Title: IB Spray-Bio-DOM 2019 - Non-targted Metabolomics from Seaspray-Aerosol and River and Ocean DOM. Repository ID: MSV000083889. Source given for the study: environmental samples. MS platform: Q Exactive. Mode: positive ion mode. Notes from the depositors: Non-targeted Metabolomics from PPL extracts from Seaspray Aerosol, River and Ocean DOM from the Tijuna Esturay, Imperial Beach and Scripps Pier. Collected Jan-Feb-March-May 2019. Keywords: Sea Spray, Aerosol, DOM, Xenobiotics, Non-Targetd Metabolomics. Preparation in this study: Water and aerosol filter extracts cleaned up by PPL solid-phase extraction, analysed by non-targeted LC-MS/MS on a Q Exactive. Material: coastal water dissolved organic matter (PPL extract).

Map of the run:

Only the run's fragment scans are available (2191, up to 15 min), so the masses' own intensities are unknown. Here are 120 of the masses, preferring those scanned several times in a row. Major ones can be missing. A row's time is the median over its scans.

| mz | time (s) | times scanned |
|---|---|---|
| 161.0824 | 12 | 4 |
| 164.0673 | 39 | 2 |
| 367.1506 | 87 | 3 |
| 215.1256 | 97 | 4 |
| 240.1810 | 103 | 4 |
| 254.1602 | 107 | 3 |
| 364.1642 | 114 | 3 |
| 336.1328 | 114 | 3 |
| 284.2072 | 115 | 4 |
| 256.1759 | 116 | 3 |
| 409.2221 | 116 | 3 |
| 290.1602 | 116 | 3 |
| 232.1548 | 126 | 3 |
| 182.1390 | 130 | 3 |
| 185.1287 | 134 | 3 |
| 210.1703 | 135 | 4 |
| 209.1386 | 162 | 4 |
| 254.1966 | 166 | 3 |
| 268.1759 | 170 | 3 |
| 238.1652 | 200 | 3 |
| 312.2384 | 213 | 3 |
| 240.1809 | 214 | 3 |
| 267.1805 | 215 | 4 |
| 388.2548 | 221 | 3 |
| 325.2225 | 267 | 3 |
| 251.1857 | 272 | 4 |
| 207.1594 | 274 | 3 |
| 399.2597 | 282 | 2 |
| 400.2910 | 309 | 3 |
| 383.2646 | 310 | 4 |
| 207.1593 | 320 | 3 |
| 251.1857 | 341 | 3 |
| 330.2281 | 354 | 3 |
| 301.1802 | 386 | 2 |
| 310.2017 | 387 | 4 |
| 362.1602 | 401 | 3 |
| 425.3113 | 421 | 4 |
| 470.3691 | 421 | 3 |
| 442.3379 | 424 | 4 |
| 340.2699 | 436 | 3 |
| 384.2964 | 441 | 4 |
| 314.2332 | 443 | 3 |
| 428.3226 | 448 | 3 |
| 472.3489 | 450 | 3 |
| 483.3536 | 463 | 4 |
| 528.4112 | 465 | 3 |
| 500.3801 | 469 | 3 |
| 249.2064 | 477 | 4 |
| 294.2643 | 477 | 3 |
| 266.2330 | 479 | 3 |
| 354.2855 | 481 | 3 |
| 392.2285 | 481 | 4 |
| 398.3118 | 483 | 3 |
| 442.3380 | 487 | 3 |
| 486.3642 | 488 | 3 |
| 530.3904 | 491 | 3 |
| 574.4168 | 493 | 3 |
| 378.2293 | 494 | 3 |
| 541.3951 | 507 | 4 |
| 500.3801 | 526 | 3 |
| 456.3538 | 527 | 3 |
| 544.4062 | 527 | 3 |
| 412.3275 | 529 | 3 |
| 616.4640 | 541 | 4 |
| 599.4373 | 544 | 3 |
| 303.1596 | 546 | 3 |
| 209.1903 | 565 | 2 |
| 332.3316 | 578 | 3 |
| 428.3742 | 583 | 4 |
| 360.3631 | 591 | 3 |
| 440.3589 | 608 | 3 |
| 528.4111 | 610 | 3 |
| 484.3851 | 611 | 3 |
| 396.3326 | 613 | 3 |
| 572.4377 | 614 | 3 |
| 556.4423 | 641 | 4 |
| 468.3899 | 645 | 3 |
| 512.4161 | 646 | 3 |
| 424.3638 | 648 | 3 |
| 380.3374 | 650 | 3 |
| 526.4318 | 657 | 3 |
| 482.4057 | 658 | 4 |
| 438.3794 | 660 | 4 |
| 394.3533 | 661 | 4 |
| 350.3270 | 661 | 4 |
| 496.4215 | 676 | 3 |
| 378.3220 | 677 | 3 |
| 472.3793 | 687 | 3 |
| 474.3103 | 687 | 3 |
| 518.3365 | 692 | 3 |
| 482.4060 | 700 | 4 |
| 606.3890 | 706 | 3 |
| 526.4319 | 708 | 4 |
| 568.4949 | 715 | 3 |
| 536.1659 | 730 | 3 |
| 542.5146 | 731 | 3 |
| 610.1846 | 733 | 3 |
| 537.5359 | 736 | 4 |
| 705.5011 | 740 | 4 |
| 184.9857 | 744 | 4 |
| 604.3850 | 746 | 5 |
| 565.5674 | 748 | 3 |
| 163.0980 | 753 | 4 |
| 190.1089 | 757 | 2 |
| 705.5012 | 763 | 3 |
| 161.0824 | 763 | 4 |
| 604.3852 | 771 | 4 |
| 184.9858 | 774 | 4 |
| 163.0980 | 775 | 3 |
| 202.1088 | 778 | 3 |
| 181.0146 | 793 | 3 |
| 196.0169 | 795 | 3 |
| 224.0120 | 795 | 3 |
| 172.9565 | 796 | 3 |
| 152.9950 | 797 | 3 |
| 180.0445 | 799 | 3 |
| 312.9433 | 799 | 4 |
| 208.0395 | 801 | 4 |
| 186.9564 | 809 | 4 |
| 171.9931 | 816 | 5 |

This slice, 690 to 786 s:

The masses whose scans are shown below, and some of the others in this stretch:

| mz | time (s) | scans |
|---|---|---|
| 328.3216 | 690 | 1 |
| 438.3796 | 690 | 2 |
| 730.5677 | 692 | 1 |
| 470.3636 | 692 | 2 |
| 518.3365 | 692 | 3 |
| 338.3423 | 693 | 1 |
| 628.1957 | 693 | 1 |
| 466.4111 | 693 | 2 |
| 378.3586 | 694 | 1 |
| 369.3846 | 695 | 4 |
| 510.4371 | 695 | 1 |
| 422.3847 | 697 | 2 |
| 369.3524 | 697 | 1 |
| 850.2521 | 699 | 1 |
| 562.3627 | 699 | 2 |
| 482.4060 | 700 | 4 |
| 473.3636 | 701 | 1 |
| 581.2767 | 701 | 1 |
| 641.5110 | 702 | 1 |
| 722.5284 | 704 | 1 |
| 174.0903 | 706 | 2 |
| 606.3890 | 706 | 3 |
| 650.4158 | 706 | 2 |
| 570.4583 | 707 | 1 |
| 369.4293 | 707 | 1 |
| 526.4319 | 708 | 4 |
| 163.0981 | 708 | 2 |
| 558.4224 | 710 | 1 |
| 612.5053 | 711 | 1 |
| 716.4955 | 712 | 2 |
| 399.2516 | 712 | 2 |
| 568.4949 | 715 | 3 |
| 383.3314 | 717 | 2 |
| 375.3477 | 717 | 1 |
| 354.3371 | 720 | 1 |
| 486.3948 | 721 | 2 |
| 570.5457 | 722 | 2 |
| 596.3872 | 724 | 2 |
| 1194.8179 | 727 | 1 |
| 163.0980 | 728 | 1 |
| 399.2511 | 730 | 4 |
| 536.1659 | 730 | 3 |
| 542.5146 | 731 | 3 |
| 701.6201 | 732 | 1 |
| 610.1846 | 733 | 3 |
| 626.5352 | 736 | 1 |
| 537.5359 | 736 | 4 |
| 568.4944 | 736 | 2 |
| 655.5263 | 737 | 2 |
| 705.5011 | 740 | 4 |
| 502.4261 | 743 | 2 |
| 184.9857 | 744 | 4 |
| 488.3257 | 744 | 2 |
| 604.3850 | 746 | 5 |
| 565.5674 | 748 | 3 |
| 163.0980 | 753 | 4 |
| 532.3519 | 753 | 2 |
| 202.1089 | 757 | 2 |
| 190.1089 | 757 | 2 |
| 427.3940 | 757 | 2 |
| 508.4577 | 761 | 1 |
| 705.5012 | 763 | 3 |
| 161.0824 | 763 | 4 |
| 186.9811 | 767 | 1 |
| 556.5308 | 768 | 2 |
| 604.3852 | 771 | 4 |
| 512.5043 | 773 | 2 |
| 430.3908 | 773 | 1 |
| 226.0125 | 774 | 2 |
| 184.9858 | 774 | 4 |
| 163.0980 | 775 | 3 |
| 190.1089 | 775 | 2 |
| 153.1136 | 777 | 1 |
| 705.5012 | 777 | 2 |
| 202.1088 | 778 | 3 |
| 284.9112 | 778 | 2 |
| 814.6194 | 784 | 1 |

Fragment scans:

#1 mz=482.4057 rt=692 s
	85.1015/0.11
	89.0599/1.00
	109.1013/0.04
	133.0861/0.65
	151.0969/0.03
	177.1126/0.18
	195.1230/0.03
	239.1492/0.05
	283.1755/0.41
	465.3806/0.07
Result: Ion C25H56NO7+, likely [M+NH4]+ of C25H52O7; structure open. Confidence 0.87. Likely class: Organooxygen compounds.
Peak formulas, by exact mass:
  85.1015 C6H13+
  239.1492 C10H23O6+
  283.1755 C12H27O7+ loss of C13H29N
  465.3806 C25H53O7+ loss of NH3
Ranked candidates for C25H52O7 [M+NH4]+:
  CCCCCCCCCCCCCOCCOCCOCCOCCOCCOCCO, p=0.27
  CCCCCCCCCCCC(C)OCCOCCOCCOCCOCCOCCO (in silico), p=0.08
  other, p=0.65

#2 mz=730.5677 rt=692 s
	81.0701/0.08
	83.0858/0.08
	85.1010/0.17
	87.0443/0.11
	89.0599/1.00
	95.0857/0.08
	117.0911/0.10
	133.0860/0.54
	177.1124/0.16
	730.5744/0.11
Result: [M+NH4]+ of C37H76O12; a weak lead is CCCCCCCCCCCCCCCOCCOCCOCCOCCOCCOCCOCCOCCOCCOCCOCCO or something close to it. Confidence 0.51. Likely class: Organooxygen compounds.
Peak formulas, by exact mass:
  81.0701 C6H9+
  83.0858 C6H11+
  85.1010 C6H13+
  87.0443 C4H7O2+
  89.0599 C4H9O2+
  95.0857 C7H11+
  117.0911 C6H13O2+
  133.0860 C6H13O3+
  177.1124 C8H17O4+
  730.5744 C37H80NO12+ precursor
Ranked candidates for C37H76O12 [M+NH4]+:
  CCCCCCCCCCCCCCCOCCOCCOCCOCCOCCOCCOCCOCCOCCOCCOCCO, p=0.41
  other, p=0.59

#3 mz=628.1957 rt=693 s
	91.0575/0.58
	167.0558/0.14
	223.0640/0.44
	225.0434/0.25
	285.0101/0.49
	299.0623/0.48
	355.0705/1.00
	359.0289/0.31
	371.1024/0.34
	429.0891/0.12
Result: Reads as siloxane background ion. Confidence 0.95.

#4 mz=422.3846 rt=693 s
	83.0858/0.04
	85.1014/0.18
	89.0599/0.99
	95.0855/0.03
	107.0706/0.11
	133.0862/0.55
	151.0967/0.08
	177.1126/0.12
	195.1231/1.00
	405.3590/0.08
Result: [M+NH4]+ of C23H48O5; a weak lead is 2-[2-[2-(2-pentadecoxyethoxy)ethoxy]ethoxy]ethanol, CCCCCCCCCCCCCCCOCCOCCOCCOCCO or something close to it. Confidence 0.51. Likely class: Organooxygen compounds.
Peak formulas, by exact mass:
  85.1014 C6H13+
  107.0706 C4H11O3+
  151.0967 C6H15O4+
  195.1231 C8H19O5+
  405.3590 C23H49O5+ loss of NH3

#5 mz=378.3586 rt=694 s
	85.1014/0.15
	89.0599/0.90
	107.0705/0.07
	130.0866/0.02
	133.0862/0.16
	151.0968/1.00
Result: [M+NH4]+ of C21H44O4; a weak lead is 2-[2-(2-pentadecoxyethoxy)ethoxy]ethanol, CCCCCCCCCCCCCCCOCCOCCOCCO or something close to it. Confidence 0.66. Likely class: Organooxygen compounds.
Peak formulas, by exact mass:
  85.1014 C6H13+
  107.0705 C4H11O3+
  151.0968 C6H15O4+

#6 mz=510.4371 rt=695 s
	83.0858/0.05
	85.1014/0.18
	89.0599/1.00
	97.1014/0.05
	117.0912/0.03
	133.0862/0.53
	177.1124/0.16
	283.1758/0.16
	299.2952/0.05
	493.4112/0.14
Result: [M+NH4]+ of C27H56O7; a weak lead is CCCCCCCCCCCCCCCOCCOCCOCCOCCOCCOCCO or something close to it. Confidence 0.50. Likely class: Organooxygen compounds.
Peak formulas, by exact mass:
  83.0858 C6H11+
  85.1014 C6H13+
  97.1014 C7H13+
  283.1758 C12H27O7+
  493.4112 C27H57O7+ loss of NH3

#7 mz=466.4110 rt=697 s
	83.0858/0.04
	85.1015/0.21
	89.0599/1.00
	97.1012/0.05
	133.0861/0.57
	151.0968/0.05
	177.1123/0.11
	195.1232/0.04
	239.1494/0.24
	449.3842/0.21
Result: [M+NH4]+ of C25H52O6; a weak lead is CCCCCCCCCCCCCCCOCCOCCOCCOCCOCCO or something close to it. Confidence 0.54. Likely class: Organooxygen compounds.
Peak formulas, by exact mass:
  85.1015 C6H13+
  97.1012 C7H13+
  151.0968 C6H15O4+
  239.1494 C10H23O6+
  449.3842 C25H53O6+ loss of NH3

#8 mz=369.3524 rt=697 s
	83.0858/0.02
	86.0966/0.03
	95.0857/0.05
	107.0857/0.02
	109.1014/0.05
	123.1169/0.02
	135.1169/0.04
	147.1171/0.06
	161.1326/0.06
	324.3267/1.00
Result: The ion is C27H45+. This scan alone may not settle the call. Some main peaks are unassigned, so the spectrum may be mixed.

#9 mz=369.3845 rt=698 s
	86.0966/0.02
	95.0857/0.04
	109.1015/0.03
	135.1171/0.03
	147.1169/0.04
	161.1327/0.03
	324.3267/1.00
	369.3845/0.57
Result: Likely Stearamidopropyl dimethylamine, CCCCCCCCCCCCCCCCCC(=O)NCCCN(C)C or a close isomer (C23H48N2O, [M+H]+). Confidence 0.80. Likely class: Fatty Acyls.
Peak formulas, by exact mass:
  95.0857 C7H11+
  324.3267 C21H42NO+ loss of C2H7N
  369.3845 C23H49N2O+ precursor

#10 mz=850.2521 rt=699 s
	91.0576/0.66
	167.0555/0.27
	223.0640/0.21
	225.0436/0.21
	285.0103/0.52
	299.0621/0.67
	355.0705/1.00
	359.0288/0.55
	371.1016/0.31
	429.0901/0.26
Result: Reads as siloxane background ion. Confidence 0.95.

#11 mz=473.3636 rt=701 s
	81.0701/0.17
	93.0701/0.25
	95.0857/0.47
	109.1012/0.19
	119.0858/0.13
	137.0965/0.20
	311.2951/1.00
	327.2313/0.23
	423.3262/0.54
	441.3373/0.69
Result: Ion C30H49O4+, likely [M+H]+ of C30H48O4; structure open. Confidence 0.82.
Peak formulas, by exact mass:
  81.0701 C6H9+
  93.0701 C7H9+
  95.0857 C7H11+
  109.1012 C8H13+
  119.0858 C9H11+
  137.0965 C9H13O+
  311.2951 C20H39O2+ loss of C10H10O2
  423.3262 C29H43O2+
  441.3373 C29H45O3+ loss of CH4O

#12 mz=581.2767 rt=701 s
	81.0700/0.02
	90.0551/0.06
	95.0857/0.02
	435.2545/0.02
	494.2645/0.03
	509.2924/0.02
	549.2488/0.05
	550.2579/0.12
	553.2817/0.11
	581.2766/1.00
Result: Ion C34H37N4O5+, likely [M+H]+ of C34H36N4O5; structure open. This scan alone may not settle the call. Confidence 0.73.
Peak formulas, by exact mass:
  81.0700 C6H9+
  90.0551 C3H8NO2+
  95.0857 C7H11+
  509.2924 C32H37N4O2+ loss of C2O3
  550.2579 C33H34N4O4+•
  553.2817 C33H37N4O4+ loss of CO
  581.2766 C34H37N4O5+ precursor
Ranked candidates for C34H36N4O5 [M+H]+:
  C=CC1=C(C)c2cc3nc(c4c5[nH]c(cc6[nH]c(cc1n2)C(C)C6CC)c(C)c5C(=O)OC4=O)C(CCC(=O)OC)C3C, p=0.20
  other, p=0.80

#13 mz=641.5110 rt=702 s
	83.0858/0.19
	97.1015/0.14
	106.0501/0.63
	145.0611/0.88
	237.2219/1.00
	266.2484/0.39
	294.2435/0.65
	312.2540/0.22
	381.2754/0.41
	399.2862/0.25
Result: Ion C36H69N2O7+, likely [M+H]+ of C36H68N2O7; structure open. Confidence 0.98.
Peak formulas, by exact mass:
  83.0858 C6H11+
  97.1015 C7H13+
  106.0501 C3H8NO3+
  145.0611 C5H9N2O3+
  237.2219 C16H29O+
  266.2484 C17H32NO+
  294.2435 C18H32NO2+
  312.2540 C18H34NO3+
  381.2754 C21H37N2O4+
  399.2862 C21H39N2O5+
Ranked candidates for C36H68N2O7 [M+H]+:
  CC(C)CCCCCCCCCCCC(=O)OC(CCCCCCCCCCC(C)C)CC(=O)NCC(=O)NC(CO)C(=O)O, p=0.10
  Topostin D (D640), CCCCCCCCCCCCCC(CC(=O)NCC(=O)NC(CO)C(=O)O)OC(=O)CCCCCCCCCCCC(C)C, p=0.08
  other, p=0.82

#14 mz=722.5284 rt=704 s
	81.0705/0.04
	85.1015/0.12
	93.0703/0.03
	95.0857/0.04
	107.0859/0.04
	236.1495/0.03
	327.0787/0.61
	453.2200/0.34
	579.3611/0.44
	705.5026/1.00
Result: Ion formula probably C45H73NO4P+. Confidence 0.51.
Peak formulas, by exact mass:
  81.0705 C6H9+
  85.1015 C6H13+
  107.0859 C8H11+
  327.0787 C18H16O4P+
  453.2200 C27H34O4P+
  579.3611 C36H52O4P+ loss of C9H21N
  705.5026 C45H70O4P+ loss of NH3
Ranked candidates for C45H69O4P [M+NH4]+:
  tris(4-nonylphenyl) phosphate, CCCCCCCCCc1ccc(OP(=O)(Oc2ccc(CCCCCCCCC)cc2)Oc2ccc(CCCCCCCCC)cc2)cc1, p=0.20
  tris(2-nonylphenyl) phosphate, CCCCCCCCCc1ccccc1OP(=O)(Oc1ccccc1CCCCCCCCC)Oc1ccccc1CCCCCCCCC, p=0.05
  (3-nonylphenyl) bis(4-nonylphenyl) phosphate, CCCCCCCCCc1ccc(OP(=O)(Oc2ccc(CCCCCCCCC)cc2)Oc2cccc(CCCCCCCCC)c2)cc1, p=0.03
  CC(C)CCCCCCc1ccc(OP(=O)(Oc2ccc(CCCCCCC(C)C)cc2)Oc2ccc(CCCCCCC(C)C)cc2)cc1 (in silico), p=0.03
  other, p=0.69

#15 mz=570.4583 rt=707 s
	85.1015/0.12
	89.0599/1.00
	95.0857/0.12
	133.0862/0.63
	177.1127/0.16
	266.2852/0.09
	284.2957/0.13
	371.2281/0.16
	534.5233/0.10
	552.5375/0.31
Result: Ion formula probably C29H64NO9+. Confidence 0.58.
Peak formulas, by exact mass:
  85.1015 C6H13+
  89.0599 C4H9O2+
  95.0857 C7H11+
  133.0862 C6H13O3+
  177.1127 C8H17O4+
  266.2852 C18H36N+
  284.2957 C18H38NO+
  371.2281 C16H35O9+ loss of C13H29N

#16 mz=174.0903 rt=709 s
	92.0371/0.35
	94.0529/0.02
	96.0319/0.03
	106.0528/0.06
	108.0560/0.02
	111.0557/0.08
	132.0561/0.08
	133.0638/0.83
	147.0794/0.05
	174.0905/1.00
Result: By mass alone: 132.0561 C7H6N3+.

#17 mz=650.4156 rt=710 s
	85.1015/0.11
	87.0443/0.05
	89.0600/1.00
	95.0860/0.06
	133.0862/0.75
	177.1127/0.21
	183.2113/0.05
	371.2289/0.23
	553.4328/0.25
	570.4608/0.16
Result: [M+NH4]+ of C29H60O12S; a weak lead is CCCCCCCCCCCCCOCCOCCOCCOCCOCCOCCOCCOCCOS(=O)(=O)O or something close to it. Confidence 0.51. Likely class: Organic sulfuric acids and derivatives.
Peak formulas, by exact mass:
  85.1015 C6H13+
  87.0443 C4H7O2+
  89.0600 C4H9O2+
  95.0860 C7H11+
  133.0862 C6H13O3+
  177.1127 C8H17O4+
  183.2113 C13H27+
  371.2289 C16H35O9+
  553.4328 C29H61O9+ loss of H3NO3S
Ranked candidates for C29H60O12S [M+NH4]+:
  CCCCCCCCCCCCCOCCOCCOCCOCCOCCOCCOCCOCCOS(=O)(=O)O, p=0.40
  other, p=0.60

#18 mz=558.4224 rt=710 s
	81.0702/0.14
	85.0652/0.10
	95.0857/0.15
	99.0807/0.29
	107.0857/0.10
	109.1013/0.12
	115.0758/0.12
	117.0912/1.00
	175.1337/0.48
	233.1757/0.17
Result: Likely PPG (9), CC(O)COC(C)COC(C)COC(C)COC(C)COC(C)COC(C)COC(C)COC(C)CO (C27H56O10, [M+NH4]+). Confidence 0.78.
Peak formulas, by exact mass:
  81.0702 C6H9+
  85.0652 C5H9O+
  95.0857 C7H11+
  99.0807 C6H11O+
  107.0857 C8H11+
  109.1013 C8H13+
  115.0758 C6H11O2+
  117.0912 C6H13O2+
  175.1337 C9H19O3+
  233.1757 C12H25O4+
Ranked candidates for C27H56O10 [M+NH4]+:
  PPG (9), CC(O)COC(C)COC(C)COC(C)COC(C)COC(C)COC(C)COC(C)COC(C)CO, p=0.78
  other, p=0.22

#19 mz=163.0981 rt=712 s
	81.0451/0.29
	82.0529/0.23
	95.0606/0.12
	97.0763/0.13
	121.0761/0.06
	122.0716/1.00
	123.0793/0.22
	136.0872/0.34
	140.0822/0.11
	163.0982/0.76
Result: The ion is C8H11N4+. Confidence 1.00.
Peak formulas, by exact mass:
  81.0451 C4H5N2+ loss of C4H6N2
  95.0606 C5H7N2+ loss of C3H4N2
  97.0763 C5H9N2+ loss of C3H2N2
  121.0761 C7H9N2+ loss of CH2N2
  122.0716 C6H8N3+ loss of C2H3N
  123.0793 C6H9N3+•
  136.0872 C7H10N3+ loss of HCN
  163.0982 C8H11N4+ precursor

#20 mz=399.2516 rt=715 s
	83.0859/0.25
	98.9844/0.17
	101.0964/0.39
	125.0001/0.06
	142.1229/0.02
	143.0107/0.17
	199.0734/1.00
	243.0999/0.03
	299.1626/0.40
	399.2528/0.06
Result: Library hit: Tri(butoxyethyl)phosphate; C18H39O7P; [M+H]+; CCCCOCCOP(=O)(OCCOCCCC)OCCOCCCC. Stereochemistry is not determined.
Peak formulas, by exact mass:
  83.0859 C6H11+
  98.9844 H4O4P+
  101.0964 C6H13O+
  125.0001 C2H6O4P+
  143.0107 C2H8O5P+
  199.0734 C6H16O5P+
  243.0999 C8H20O6P+ loss of C10H20O
  299.1626 C12H28O6P+ loss of C6H12O
  399.2528 C18H40O7P+ precursor

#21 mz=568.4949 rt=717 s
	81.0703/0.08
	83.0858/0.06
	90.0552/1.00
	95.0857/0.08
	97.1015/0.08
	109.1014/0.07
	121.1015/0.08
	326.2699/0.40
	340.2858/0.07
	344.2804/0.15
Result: The ion is C34H66NO5+. Confidence 1.00. Likely class: Carboxylic acids and derivatives.
Peak formulas, by exact mass:
  81.0703 C6H9+
  83.0858 C6H11+
  90.0552 C3H8NO2+
  95.0857 C7H11+
  97.1015 C7H13+
  109.1014 C8H13+
  121.1015 C9H13+
  326.2699 C19H36NO3+
  340.2858 C20H38NO3+
  344.2804 C19H38NO4+

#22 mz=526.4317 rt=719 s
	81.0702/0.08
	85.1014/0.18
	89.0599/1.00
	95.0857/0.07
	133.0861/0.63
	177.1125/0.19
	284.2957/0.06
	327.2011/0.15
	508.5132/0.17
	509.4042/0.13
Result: Ion C27H60NO8+, likely [M+NH4]+ of C27H56O8; structure open. Confidence 0.93. Likely class: Organooxygen compounds.
Peak formulas, by exact mass:
  81.0702 C6H9+
  85.1014 C6H13+
  95.0857 C7H11+
  284.2957 C18H38NO+
  327.2011 C14H31O8+ loss of C13H29N
  509.4042 C27H57O8+ loss of NH3

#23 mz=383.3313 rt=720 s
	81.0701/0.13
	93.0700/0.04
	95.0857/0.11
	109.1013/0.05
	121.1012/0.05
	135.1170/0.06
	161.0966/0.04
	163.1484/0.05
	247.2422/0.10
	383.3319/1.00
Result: [M+H]+ of C27H42O; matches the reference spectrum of CC(C)CCCC(C)C1CCC2C3=CC=C4CC(=O)CCC4(C)C3CCC21C. The isomer Cholest-4,6-Dien-3-One (CC(C)CCCC(C)C1CCC2C3C=CC4=CC(=O)CCC4(C)C3CCC12C) fits about as well.
Peak formulas, by exact mass:
  81.0701 C6H9+
  93.0700 C7H9+
  95.0857 C7H11+
  109.1013 C8H13+
  121.1012 C9H13+
  135.1170 C10H15+
  161.0966 C11H13O+
  163.1484 C12H19+
  247.2422 C18H31+ loss of C9H12O
  383.3319 C27H43O+ precursor

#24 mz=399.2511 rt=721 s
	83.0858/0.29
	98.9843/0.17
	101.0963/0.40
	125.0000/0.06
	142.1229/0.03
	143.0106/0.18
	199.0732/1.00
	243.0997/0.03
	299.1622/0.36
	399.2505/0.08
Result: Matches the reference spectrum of Tri(butoxyethyl)phosphate. Formula C18H39O7P, ion [M+H]+, structure CCCCOCCOP(=O)(OCCOCCCC)OCCOCCCC. Belongs to Organic acids and derivatives > Organic phosphoric acids and derivatives.
Peak formulas, by exact mass:
  83.0858 C6H11+
  98.9843 H4O4P+
  101.0963 C6H13O+
  125.0000 C2H6O4P+
  143.0106 C2H8O5P+
  199.0732 C6H16O5P+
  243.0997 C8H20O6P+ loss of C10H20O
  299.1622 C12H28O6P+ loss of C6H12O
  399.2505 C18H40O7P+ precursor

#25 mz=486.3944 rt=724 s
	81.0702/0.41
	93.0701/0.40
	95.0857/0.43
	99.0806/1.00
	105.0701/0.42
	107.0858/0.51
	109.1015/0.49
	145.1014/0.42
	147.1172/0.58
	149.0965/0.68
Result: The ion is C31H52NO3+. Confidence 0.97. Likely class: Prenol lipids.
Peak formulas, by exact mass:
  81.0702 C6H9+
  93.0701 C7H9+
  95.0857 C7H11+
  99.0806 C6H11O+
  105.0701 C8H9+
  107.0858 C8H11+
  109.1015 C8H13+
  145.1014 C11H13+
  147.1172 C11H15+
  149.0965 C10H13O+

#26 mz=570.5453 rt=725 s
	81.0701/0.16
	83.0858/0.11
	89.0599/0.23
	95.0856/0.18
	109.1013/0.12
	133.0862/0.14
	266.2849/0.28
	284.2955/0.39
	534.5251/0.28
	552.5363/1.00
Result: Ion C35H72NO4+, likely [M+H]+ of C35H71NO4; structure open. Confidence 0.97.
Peak formulas, by exact mass:
  81.0701 C6H9+
  83.0858 C6H11+
  95.0856 C7H11+
  109.1013 C8H13+
  266.2849 C18H36N+
  284.2955 C18H38NO+
  534.5251 C35H68NO2+ loss of 2 H2O
  552.5363 C35H70NO3+ loss of H2O

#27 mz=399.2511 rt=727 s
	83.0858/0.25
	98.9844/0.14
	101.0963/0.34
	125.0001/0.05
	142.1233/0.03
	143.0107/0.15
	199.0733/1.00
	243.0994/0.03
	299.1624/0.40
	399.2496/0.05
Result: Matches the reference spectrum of Tri(butoxyethyl)phosphate. Formula C18H39O7P, ion [M+H]+, structure CCCCOCCOP(=O)(OCCOCCCC)OCCOCCCC. No standard was run, so an isomer is possible.
Peak formulas, by exact mass:
  83.0858 C6H11+
  98.9844 H4O4P+
  101.0963 C6H13O+
  125.0001 C2H6O4P+
  143.0107 C2H8O5P+
  199.0733 C6H16O5P+
  243.0994 C8H20O6P+ loss of C10H20O
  299.1624 C12H28O6P+ loss of C6H12O
  399.2496 C18H40O7P+ precursor

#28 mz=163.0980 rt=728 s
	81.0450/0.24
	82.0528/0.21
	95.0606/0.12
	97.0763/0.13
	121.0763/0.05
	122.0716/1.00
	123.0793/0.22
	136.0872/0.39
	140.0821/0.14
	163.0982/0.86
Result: The ion is C8H11N4+. Confidence 1.00.
Peak formulas, by exact mass:
  81.0450 C4H5N2+ loss of C4H6N2
  95.0606 C5H7N2+ loss of C3H4N2
  97.0763 C5H9N2+ loss of C3H2N2
  121.0763 C7H9N2+ loss of CH2N2
  122.0716 C6H8N3+ loss of C2H3N
  123.0793 C6H9N3+•
  136.0872 C7H10N3+ loss of HCN
  163.0982 C8H11N4+ precursor

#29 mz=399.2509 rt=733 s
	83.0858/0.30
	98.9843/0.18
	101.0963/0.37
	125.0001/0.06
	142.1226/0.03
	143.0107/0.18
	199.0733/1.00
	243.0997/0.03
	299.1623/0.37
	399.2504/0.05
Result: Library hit: Tri(butoxyethyl)phosphate; C18H39O7P; [M+H]+; CCCCOCCOP(=O)(OCCOCCCC)OCCOCCCC.
Peak formulas, by exact mass:
  83.0858 C6H11+
  98.9843 H4O4P+
  101.0963 C6H13O+
  125.0001 C2H6O4P+
  143.0107 C2H8O5P+
  199.0733 C6H16O5P+
  243.0997 C8H20O6P+ loss of C10H20O
  299.1623 C12H28O6P+ loss of C6H12O
  399.2504 C18H40O7P+ precursor

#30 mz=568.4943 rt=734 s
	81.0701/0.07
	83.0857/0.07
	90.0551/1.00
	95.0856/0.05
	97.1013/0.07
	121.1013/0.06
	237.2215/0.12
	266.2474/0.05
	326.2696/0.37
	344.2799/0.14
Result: The ion is C34H66NO5+. Confidence 1.00. Likely class: Carboxylic acids and derivatives.
Peak formulas, by exact mass:
  81.0701 C6H9+
  83.0857 C6H11+
  90.0551 C3H8NO2+
  95.0856 C7H11+
  97.1013 C7H13+
  121.1013 C9H13+
  237.2215 C16H29O+
  266.2474 C17H32NO+
  326.2696 C19H36NO3+
  344.2799 C19H38NO4+

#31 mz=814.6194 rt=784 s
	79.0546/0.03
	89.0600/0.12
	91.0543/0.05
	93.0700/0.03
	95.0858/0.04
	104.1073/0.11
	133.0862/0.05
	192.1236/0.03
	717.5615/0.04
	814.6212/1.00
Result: By mass alone: 133.0862 C6H13O3+, 104.1073 C5H14NO+, 95.0858 C7H11+, 93.0700 C7H9+, 91.0543 C7H7+, 89.0600 C4H9O2+, 79.0546 C6H7+.

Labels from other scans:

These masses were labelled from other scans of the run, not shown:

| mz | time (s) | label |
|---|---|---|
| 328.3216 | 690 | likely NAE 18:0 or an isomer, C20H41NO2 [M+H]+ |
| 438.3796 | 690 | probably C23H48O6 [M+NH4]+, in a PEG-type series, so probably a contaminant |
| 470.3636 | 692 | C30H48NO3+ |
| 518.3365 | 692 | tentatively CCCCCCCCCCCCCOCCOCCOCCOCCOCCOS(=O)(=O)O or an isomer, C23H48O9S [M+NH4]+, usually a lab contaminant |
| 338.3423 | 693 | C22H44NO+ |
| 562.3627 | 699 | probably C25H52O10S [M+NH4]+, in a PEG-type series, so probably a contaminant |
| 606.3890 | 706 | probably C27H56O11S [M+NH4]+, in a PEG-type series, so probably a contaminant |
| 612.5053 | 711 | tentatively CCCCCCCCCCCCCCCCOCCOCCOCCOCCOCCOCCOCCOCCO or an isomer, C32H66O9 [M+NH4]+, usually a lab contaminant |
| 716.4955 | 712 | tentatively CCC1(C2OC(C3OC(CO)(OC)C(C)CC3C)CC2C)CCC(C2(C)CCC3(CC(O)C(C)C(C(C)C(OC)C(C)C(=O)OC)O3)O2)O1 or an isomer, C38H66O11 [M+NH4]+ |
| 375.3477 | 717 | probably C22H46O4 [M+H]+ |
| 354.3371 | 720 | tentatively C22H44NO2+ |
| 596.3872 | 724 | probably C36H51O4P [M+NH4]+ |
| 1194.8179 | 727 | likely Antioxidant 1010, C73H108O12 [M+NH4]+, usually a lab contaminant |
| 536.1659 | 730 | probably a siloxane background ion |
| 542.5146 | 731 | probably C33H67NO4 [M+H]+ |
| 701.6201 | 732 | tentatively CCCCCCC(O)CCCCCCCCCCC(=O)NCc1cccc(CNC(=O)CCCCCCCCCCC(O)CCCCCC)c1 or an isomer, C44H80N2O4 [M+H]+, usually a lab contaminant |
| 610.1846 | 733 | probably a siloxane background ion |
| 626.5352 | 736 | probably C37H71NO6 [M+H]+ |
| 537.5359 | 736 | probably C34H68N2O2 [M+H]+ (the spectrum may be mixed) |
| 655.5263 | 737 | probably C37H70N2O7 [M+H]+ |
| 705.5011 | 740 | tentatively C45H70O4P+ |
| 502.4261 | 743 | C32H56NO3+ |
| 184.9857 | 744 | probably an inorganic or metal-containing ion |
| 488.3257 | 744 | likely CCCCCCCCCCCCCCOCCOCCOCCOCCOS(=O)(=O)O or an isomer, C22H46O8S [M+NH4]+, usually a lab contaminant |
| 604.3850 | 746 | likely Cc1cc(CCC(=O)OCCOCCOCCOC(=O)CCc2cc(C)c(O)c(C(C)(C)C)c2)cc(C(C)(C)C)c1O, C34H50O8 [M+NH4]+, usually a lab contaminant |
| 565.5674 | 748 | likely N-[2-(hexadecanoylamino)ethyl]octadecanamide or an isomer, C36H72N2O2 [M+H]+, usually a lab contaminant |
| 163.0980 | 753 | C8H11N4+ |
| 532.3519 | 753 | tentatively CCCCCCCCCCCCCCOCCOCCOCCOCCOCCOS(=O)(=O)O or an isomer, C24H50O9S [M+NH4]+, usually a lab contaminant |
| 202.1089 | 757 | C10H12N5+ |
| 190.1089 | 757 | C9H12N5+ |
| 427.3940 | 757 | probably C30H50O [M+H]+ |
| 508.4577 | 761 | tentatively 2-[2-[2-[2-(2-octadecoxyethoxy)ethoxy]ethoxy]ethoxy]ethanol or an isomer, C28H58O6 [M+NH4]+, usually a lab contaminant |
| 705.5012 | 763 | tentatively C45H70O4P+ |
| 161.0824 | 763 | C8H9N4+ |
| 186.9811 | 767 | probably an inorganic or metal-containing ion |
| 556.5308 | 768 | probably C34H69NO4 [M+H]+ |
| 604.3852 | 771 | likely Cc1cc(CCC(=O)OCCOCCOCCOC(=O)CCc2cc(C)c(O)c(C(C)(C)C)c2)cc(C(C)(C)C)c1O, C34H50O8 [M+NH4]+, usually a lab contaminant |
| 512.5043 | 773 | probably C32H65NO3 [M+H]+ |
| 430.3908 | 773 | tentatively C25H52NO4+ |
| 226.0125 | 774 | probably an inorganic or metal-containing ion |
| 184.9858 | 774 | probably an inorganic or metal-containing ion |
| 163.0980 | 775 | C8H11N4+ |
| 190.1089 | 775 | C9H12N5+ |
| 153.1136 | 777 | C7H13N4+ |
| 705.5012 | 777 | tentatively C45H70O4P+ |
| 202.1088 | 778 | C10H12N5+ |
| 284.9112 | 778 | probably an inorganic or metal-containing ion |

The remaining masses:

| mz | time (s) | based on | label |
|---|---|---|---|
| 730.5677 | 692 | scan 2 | tentatively CCCCCCCCCCCCCCCOCCOCCOCCOCCOCCOCCOCCOCCOCCOCCOCCO or an isomer, C37H76O12 [M+NH4]+, usually a lab contaminant |
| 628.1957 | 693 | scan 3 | probably a siloxane background ion |
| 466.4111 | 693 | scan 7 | tentatively CCCCCCCCCCCCCCCOCCOCCOCCOCCOCCO or an isomer, C25H52O6 [M+NH4]+, usually a lab contaminant |
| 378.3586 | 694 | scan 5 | tentatively 2-[2-(2-pentadecoxyethoxy)ethoxy]ethanol or an isomer, C21H44O4 [M+NH4]+, usually a lab contaminant |
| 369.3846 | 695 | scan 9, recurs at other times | likely Stearamidopropyl dimethylamine or an isomer, C23H48N2O [M+H]+, usually a lab contaminant (perhaps background, or a peak's tail) |
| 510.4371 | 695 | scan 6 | tentatively CCCCCCCCCCCCCCCOCCOCCOCCOCCOCCOCCO or an isomer, C27H56O7 [M+NH4]+, usually a lab contaminant |
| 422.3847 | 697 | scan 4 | tentatively 2-[2-[2-(2-pentadecoxyethoxy)ethoxy]ethoxy]ethanol or an isomer, C23H48O5 [M+NH4]+, usually a lab contaminant |
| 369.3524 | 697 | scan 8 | probably C27H45+ (the spectrum may be mixed) |
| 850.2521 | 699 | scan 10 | probably a siloxane background ion |
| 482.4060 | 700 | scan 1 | probably C25H52O7 [M+NH4]+, in a PEG-type series, so probably a contaminant |
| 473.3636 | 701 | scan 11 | probably C30H48O4 [M+H]+ |
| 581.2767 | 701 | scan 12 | probably C34H36N4O5 [M+H]+ |
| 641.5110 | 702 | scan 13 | probably C36H68N2O7 [M+H]+ |
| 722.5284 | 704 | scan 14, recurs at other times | tentatively C45H73NO4P+ (perhaps background, or a peak's tail) |
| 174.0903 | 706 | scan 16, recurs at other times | unknown (perhaps background, or a peak's tail) |
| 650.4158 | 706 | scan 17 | tentatively CCCCCCCCCCCCCOCCOCCOCCOCCOCCOCCOCCOCCOS(=O)(=O)O or an isomer, C29H60O12S [M+NH4]+, usually a lab contaminant |
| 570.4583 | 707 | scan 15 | tentatively C29H64NO9+, in a PEG-type series, so probably a contaminant |
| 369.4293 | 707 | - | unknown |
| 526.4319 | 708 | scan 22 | probably C27H56O8 [M+NH4]+, in a PEG-type series, so probably a contaminant |
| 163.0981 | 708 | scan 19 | C8H11N4+ |
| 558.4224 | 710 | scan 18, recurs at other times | likely PPG (9), C27H56O10 [M+NH4]+, usually a lab contaminant (perhaps background, or a peak's tail) |
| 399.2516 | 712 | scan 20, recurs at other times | putatively Tri(butoxyethyl)phosphate, C18H39O7P [M+H]+, usually a lab contaminant (perhaps background, or a peak's tail) |
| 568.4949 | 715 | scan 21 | C34H66NO5+ |
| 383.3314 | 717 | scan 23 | putatively CC(C)CCCC(C)C1CCC2C3=CC=C4CC(=O)CCC4(C)C3CCC21C or an isomer, C27H42O [M+H]+ |
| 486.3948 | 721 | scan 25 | C31H52NO3+ |
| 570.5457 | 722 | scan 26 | probably C35H71NO4 [M+H]+ |
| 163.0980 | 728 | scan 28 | C8H11N4+ |
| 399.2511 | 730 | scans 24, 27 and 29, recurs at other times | putatively Tri(butoxyethyl)phosphate, C18H39O7P [M+H]+, usually a lab contaminant (perhaps background, or a peak's tail) |
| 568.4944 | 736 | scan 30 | C34H66NO5+ |
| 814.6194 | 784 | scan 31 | unknown |